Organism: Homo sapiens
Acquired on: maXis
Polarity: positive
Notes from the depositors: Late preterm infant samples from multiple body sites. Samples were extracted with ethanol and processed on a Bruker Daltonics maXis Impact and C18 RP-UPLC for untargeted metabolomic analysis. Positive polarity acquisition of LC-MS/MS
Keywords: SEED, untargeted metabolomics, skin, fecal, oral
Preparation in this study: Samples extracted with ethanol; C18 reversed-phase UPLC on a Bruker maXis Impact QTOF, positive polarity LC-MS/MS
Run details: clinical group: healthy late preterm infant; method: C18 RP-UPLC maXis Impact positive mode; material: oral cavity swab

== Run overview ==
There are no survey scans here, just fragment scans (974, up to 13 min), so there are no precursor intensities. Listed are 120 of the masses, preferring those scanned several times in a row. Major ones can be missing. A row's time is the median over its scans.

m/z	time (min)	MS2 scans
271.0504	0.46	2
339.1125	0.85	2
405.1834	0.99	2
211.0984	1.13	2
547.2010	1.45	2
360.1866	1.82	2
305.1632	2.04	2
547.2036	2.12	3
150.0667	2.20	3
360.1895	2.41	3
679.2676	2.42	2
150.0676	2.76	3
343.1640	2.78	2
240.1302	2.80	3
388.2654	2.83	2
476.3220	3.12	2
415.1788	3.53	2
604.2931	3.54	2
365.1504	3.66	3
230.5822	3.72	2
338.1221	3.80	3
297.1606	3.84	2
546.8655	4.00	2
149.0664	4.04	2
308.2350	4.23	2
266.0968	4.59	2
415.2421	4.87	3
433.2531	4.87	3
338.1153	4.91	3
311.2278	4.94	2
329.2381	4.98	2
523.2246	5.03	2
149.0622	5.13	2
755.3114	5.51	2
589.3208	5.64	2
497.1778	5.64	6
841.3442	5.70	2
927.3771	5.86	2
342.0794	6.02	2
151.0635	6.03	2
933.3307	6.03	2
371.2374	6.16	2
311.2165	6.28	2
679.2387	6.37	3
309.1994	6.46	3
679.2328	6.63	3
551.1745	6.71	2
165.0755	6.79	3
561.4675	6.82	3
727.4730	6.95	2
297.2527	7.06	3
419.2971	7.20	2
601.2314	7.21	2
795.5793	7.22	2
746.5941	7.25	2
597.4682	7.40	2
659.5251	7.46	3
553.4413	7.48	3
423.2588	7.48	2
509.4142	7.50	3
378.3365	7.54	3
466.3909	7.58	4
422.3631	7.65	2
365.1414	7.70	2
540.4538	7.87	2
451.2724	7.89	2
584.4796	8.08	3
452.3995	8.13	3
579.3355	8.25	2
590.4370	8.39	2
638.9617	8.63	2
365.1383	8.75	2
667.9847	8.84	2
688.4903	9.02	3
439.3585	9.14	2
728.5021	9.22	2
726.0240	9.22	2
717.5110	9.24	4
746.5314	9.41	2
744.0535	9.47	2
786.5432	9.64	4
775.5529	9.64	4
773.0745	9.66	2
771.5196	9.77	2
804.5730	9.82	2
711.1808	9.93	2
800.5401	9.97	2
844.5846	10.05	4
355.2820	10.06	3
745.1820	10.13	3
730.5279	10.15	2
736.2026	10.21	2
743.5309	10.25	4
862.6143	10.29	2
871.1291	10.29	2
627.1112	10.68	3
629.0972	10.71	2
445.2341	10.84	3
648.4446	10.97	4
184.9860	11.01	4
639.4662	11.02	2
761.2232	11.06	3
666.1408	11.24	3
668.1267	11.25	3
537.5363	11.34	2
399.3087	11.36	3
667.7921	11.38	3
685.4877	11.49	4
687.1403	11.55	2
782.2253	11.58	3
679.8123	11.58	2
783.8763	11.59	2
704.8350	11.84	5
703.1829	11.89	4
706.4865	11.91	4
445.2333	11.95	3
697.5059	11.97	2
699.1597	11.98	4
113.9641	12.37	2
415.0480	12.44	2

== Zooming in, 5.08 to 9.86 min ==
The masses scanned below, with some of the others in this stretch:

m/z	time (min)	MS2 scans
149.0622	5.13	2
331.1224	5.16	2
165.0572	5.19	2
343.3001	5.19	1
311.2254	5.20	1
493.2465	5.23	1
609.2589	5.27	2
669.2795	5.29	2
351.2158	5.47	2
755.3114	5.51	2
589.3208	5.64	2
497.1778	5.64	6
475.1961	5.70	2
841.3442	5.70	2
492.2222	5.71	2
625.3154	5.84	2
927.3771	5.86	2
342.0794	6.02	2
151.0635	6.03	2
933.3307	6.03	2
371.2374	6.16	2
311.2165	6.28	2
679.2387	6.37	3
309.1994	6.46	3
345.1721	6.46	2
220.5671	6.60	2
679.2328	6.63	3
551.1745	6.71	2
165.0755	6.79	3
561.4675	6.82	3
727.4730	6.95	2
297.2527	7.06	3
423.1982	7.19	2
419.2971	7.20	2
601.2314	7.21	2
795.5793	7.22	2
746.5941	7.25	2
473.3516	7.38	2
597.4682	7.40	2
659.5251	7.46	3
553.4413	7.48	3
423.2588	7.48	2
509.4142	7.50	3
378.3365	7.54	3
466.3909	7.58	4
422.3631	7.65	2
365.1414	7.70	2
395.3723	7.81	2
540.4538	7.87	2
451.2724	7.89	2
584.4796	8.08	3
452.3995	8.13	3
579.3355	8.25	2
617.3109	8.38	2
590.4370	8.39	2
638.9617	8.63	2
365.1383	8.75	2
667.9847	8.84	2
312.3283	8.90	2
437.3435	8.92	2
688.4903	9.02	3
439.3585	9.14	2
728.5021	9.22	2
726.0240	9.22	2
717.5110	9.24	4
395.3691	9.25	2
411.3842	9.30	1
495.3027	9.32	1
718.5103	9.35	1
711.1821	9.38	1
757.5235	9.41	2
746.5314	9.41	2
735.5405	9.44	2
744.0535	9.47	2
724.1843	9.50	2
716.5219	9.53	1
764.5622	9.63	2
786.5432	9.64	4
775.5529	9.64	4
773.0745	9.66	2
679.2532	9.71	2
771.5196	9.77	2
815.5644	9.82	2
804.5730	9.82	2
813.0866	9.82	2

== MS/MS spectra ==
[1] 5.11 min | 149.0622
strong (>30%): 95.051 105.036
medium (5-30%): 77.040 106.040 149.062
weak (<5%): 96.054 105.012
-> Formula candidates: C6H13O2S+ 0.41. Small ions: 95.051 C6H7O+.

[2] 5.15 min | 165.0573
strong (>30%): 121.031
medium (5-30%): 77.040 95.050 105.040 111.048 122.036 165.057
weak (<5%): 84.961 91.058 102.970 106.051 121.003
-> Formula candidates: C6H13O3S+ 0.11.

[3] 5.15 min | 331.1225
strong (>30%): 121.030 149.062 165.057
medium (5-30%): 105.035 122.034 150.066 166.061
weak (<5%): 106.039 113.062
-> Formula candidates: C16H19N4O2S+ 0.51. If right, neutral C16H18N4O2S, [M+H]+.

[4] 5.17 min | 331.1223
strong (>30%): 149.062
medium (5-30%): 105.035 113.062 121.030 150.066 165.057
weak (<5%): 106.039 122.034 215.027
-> Composition C18H19O6+; not identified further. A better scan would help confirm this. Much of the strong signal is not assigned to this ion.

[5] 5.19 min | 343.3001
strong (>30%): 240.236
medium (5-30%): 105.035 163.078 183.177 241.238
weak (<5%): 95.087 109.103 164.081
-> Composition C19H39N2O3+; not identified further. A better scan would help confirm this. Much of the strong signal is not assigned to this ion.

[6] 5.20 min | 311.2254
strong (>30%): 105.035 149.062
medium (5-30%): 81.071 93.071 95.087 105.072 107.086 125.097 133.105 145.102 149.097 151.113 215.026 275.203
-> Ion formula probably C18H31O4+. Much of the strong signal is not assigned to this ion.

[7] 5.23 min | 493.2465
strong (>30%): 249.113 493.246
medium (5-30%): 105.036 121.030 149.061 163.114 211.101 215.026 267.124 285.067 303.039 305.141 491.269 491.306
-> Ion formula probably C24H38NaO9+. A better scan would help confirm this. Estimated probability 0.69.
Fragment ions:
m/z 121.030 C7H5O2+
m/z 149.061 C9H9O2+
m/z 249.113 C14H17O4+
m/z 305.141 C17H21O5+
m/z 493.246 C24H38NaO9+ (precursor)

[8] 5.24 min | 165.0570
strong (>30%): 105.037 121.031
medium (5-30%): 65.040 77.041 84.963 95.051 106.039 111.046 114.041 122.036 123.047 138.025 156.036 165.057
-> Formula candidates: C6H13O3S+ 0.11. Small ions: 95.051 C6H7O+, 65.040 C5H5+.

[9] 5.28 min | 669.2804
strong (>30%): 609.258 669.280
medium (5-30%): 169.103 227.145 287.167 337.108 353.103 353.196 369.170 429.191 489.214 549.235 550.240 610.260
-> Ion formula probably C30H46NaO15+. Estimated probability 0.69.
Fragment ions:
m/z 169.103 C13H13+
m/z 227.145 C16H19O+
m/z 287.167 C18H23O3+
m/z 369.170 C20H26NaO5+
m/z 429.191 C22H30NaO7+
m/z 489.214 C24H34NaO9+

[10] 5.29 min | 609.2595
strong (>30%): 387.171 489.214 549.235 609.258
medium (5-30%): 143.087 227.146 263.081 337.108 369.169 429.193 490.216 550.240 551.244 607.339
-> C28H42NaO13+; most likely C28H42O13 as [M+Na]+. No structure assigned. A better scan would help confirm this. Estimated probability 0.87.
Fragment ions:
m/z 143.087 C11H11+
m/z 337.108 C11H22NaO10+
m/z 369.169 C20H26NaO5+
m/z 609.258 C28H42NaO13+ (precursor)

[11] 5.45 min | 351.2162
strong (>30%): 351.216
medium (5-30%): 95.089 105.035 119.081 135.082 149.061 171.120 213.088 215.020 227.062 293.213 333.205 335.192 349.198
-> Composition C20H31O5+; not identified further. A better scan would help confirm this.

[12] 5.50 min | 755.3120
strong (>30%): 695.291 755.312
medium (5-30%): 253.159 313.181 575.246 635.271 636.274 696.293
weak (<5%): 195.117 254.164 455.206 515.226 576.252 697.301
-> Ion formula probably C34H52NaO17+. Estimated probability 0.67.
Fragment ions:
m/z 195.117 C15H15+
m/z 515.226 C26H36NaO9+
m/z 575.246 C28H40NaO11+
m/z 695.291 C32H48NaO15+ loss of C2H4O2
m/z 755.312 C34H52NaO17+ (precursor)

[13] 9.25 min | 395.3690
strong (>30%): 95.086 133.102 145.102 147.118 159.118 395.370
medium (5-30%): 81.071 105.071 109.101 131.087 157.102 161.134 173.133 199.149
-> Ion formula probably C29H47+. Estimated probability 0.88. Class: Steroids and steroid derivatives.
Possible structures (probability):
Ikshusterol, CCC(CCC(C)C1CCC2C3C(O)C=C4CC(O)CCC4(C)C3CCC12C)C(C)C as [M+H-2H2O]+, p=19%
Stigmast-4-ene-3,6-diol, CCC(CCC(C)C1CCC2C3CC(O)C4=CC(O)CCC4(C)C3CCC12C)C(C)C as [M+H-2H2O]+, p=4%
CCC(CCC(C)C1CCC2C3C=CC4=CC=CCC4(C)C3CCC12C)C(C)C as [M+H]+, p=4%
something else, p=73%
Fragment ions:
m/z 81.071 C6H9+
m/z 95.086 C7H11+
m/z 105.071 C8H9+
m/z 109.101 C8H13+
m/z 131.087 C10H11+
m/z 133.102 C10H13+
m/z 145.102 C11H13+
m/z 147.118 C11H15+
m/z 157.102 C12H13+
m/z 159.118 C12H15+
m/z 161.134 C12H17+
m/z 173.133 C13H17+
m/z 199.149 C15H19+
m/z 395.370 C29H47+ (precursor)

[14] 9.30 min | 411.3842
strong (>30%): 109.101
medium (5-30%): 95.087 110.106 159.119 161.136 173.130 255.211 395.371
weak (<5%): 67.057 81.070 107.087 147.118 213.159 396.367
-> C26H51O3+; most likely C26H50O3 as [M+H]+. No structure assigned. A better scan would help confirm this. Estimated probability 0.87.
Fragment ions:
m/z 81.070 C6H9+
m/z 95.087 C7H11+
m/z 107.087 C8H11+
m/z 109.101 C8H13+
m/z 147.118 C11H15+
m/z 159.119 C12H15+

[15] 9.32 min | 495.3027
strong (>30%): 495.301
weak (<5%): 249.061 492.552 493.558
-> Composition C29H45NaO3P+; not identified further. This ion alone may not settle the call.

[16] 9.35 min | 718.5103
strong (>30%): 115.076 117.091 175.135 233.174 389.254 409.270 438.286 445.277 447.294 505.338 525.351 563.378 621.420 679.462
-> Formula candidates: C38H72NO11+ 0.13.

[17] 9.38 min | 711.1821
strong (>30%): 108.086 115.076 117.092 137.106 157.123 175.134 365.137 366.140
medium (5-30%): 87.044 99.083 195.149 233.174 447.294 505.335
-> Small ions: 87.044 C4H7O2+.

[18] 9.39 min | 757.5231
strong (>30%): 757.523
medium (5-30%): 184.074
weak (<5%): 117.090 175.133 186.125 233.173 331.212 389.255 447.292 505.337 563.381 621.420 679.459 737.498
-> Ion formula probably C42H75N2NaO6P+. This ion alone may not settle the call. Estimated probability 0.83.
Fragment ions:
m/z 117.090 C6H13O2+
m/z 175.133 C9H19O3+
m/z 186.125 C11H17NNa+
m/z 757.523 C42H75N2NaO6P+ (precursor)

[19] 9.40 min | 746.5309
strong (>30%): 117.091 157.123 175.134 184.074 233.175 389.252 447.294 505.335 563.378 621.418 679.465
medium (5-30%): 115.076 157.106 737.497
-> Unknown.

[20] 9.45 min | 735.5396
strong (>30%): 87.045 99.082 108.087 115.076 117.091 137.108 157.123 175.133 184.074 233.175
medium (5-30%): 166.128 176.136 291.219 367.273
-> Ion formula probably C42H76N2O6P+. A better scan would help confirm this. Estimated probability 0.73.
Fragment ions:
m/z 87.045 C4H7O2+
m/z 99.082 C6H11O+
m/z 115.076 C6H11O2+
m/z 117.091 C6H13O2+
m/z 157.123 C9H17O2+
m/z 175.133 C9H19O3+

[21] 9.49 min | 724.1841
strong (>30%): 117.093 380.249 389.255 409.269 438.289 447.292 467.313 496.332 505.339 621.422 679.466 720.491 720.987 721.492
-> Small ions: 117.093 C6H13O2+.

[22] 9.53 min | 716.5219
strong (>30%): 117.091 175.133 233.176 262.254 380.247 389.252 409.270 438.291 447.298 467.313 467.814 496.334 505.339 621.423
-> Tentatively the lipid PE 34:2 (C39H74NO8P, [M+H]+). A better scan would help confirm this. Estimated probability 0.52.
Fragment ions:
m/z 117.091 C6H13O2+
m/z 175.133 C9H19O3+
m/z 233.176 C12H25O4+
m/z 262.254 C18H32N+
m/z 409.270 C20H42O6P+
m/z 467.313 C23H48O7P+
m/z 621.423 C36H62O6P+

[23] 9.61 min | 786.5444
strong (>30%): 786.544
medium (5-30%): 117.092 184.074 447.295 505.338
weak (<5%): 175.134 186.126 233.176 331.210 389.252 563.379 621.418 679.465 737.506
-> Ion formula probably C44H78NNaO7P+. This ion alone may not settle the call. Estimated probability 0.77.
Fragment ions:
m/z 117.092 C6H13O2+
m/z 175.134 C9H19O3+
m/z 233.176 C12H25O4+
m/z 786.544 C44H78NNaO7P+ (precursor)

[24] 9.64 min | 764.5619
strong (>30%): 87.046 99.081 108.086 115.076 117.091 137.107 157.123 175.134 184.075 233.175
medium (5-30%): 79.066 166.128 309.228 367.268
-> ether phosphatidylcholine; PC O-36:6; C44H78NO7P; [M+H]+.
Fragment ions:
m/z 87.046 C4H7O2+
m/z 99.081 C6H11O+
m/z 115.076 C6H11O2+
m/z 117.091 C6H13O2+
m/z 157.123 C9H17O2+
m/z 175.134 C9H19O3+
m/z 233.175 C12H25O4+

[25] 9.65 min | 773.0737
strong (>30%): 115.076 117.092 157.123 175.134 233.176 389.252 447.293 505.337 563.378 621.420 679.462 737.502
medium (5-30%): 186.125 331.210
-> Not annotated.

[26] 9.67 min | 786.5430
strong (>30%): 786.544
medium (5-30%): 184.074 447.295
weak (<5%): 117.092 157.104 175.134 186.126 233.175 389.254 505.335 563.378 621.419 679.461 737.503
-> Appears at about the same time as scan 24, and the two masses fit one molecule, C44H78NO7P, as [M+H]+ there and [M+Na]+ here. The ion is then C44H78NNaO7P+.

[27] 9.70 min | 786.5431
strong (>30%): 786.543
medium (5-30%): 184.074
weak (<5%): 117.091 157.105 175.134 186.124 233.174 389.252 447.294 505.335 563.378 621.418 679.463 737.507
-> Appears at about the same time as scan 24, and the two masses fit one molecule, C44H78NO7P, as [M+H]+ there and [M+Na]+ here. So this ion is probably C44H78NNaO7P+.
Fragment ions:
m/z 117.091 C6H13O2+
m/z 175.134 C9H19O3+
m/z 186.124 C11H17NNa+
m/z 233.174 C12H25O4+
m/z 786.543 C44H78NNaO7P+ (precursor)

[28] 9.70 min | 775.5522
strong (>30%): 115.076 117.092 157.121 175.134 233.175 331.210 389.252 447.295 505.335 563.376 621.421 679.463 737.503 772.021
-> No confident match or formula.

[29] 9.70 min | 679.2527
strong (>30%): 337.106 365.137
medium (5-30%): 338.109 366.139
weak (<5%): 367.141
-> Formula candidates: C40H39O10+ 0.18.

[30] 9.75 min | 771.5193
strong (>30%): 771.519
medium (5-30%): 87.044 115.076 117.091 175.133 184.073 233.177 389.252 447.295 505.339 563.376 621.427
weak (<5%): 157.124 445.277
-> Small ions: 87.044 C4H7O2+.

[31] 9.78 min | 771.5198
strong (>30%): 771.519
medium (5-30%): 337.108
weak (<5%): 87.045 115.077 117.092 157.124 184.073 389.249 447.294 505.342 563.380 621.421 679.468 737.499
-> Small ions: 157.124 C9H17O2+, 87.045 C4H7O2+.

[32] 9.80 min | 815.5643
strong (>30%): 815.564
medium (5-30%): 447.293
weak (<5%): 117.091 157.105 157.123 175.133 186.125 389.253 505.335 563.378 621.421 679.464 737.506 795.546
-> Ion formula probably C46H81NaO8P+. This ion alone may not settle the call. Estimated probability 0.64.
Fragment ions:
m/z 117.091 C6H13O2+
m/z 157.123 C9H17O2+
m/z 175.133 C9H19O3+
m/z 737.506 C40H75NaO8P+ loss of C6H6
m/z 815.564 C46H81NaO8P+ (precursor)

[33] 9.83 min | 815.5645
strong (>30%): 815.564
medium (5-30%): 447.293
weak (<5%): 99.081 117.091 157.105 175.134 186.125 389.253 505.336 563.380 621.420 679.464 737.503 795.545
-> Ion formula probably C46H81NaO8P+. This ion alone may not settle the call. Estimated probability 0.80.
Fragment ions:
m/z 99.081 C6H11O+
m/z 117.091 C6H13O2+
m/z 175.134 C9H19O3+
m/z 563.380 C31H57NaO5P+
m/z 815.564 C46H81NaO8P+ (precursor)

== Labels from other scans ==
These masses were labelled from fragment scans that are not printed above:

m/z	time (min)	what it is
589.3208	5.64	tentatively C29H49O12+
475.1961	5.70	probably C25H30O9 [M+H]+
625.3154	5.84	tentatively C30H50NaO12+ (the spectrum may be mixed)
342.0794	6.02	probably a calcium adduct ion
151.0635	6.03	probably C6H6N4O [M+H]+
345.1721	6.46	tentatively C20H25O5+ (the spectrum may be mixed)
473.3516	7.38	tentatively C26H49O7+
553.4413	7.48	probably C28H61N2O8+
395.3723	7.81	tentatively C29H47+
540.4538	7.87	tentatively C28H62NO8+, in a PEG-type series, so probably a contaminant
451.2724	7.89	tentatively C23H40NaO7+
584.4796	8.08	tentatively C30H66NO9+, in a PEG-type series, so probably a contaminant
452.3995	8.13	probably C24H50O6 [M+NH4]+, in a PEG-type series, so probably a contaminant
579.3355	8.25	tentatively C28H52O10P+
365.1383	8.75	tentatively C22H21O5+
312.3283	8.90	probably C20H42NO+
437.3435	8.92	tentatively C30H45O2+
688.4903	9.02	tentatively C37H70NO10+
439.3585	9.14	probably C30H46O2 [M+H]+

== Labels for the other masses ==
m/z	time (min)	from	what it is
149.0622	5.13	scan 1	unknown
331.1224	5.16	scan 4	probably C18H19O6+ (the spectrum may be mixed)
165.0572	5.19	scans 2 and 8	unknown
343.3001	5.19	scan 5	probably C19H39N2O3+ (the spectrum may be mixed)
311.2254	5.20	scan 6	tentatively C18H31O4+ (the spectrum may be mixed)
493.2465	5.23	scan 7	tentatively C24H38NaO9+
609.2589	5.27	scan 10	probably C28H42O13 [M+Na]+
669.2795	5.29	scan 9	tentatively C30H46NaO15+
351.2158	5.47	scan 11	probably C20H31O5+
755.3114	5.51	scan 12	tentatively C34H52NaO17+
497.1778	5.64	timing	probably [M+Na]+ of the molecule that gives 475.1961 (C25H30O9)
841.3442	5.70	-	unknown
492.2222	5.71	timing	probably [M+NH4]+ of the molecule that gives 475.1961 (C25H30O9)
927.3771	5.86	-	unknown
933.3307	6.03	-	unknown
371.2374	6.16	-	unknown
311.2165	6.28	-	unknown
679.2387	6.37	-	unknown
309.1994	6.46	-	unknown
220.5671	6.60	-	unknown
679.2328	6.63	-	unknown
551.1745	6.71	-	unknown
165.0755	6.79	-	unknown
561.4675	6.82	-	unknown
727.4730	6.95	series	probably an ethoxylated polymer, in a series 44.026 Da apart in neutral mass
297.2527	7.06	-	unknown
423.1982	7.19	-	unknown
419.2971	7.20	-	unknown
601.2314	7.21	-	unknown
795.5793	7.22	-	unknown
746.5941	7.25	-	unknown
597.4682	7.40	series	probably an ethoxylated polymer, in a series 44.026 Da apart in neutral mass
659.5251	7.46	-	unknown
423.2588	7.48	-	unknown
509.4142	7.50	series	probably an ethoxylated polymer, in a series 44.026 Da apart in neutral mass
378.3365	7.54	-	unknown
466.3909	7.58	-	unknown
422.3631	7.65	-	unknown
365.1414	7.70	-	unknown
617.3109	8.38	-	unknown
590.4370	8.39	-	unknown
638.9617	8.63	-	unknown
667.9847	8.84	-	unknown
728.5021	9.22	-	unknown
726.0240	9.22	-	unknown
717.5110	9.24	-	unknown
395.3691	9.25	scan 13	tentatively C29H47+
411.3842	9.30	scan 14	probably C26H50O3 [M+H]+
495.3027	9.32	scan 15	probably C29H45NaO3P+
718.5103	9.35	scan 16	unknown
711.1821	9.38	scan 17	unknown
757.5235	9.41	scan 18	tentatively C42H75N2NaO6P+
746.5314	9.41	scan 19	unknown
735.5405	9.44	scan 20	tentatively C42H76N2O6P+
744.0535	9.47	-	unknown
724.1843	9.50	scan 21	unknown
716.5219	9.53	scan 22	tentatively PE 34:2, C39H74NO8P [M+H]+
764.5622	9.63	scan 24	PC O-36:6, C44H78NO7P [M+H]+
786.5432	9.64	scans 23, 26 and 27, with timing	probably [M+Na]+ of the molecule that gives 764.5622 (PC O-36:6)
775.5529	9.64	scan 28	unknown
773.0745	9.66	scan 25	unknown
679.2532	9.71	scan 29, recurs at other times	unknown (perhaps background, or a peak's tail)
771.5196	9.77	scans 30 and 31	unknown
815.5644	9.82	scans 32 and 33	tentatively C46H81NaO8P+
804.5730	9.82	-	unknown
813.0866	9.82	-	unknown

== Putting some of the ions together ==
- At 5.70 min, 3 masses probably come from one molecule, C25H30O9: 475.1961 [M+H]+, 497.1778 [M+Na]+ and 492.2222 [M+NH4]+.
- At 9.63 min, 2 masses probably come from one molecule, PC O-36:6 (C44H78NO7P): 764.5622 [M+H]+ and 786.5432 [M+Na]+.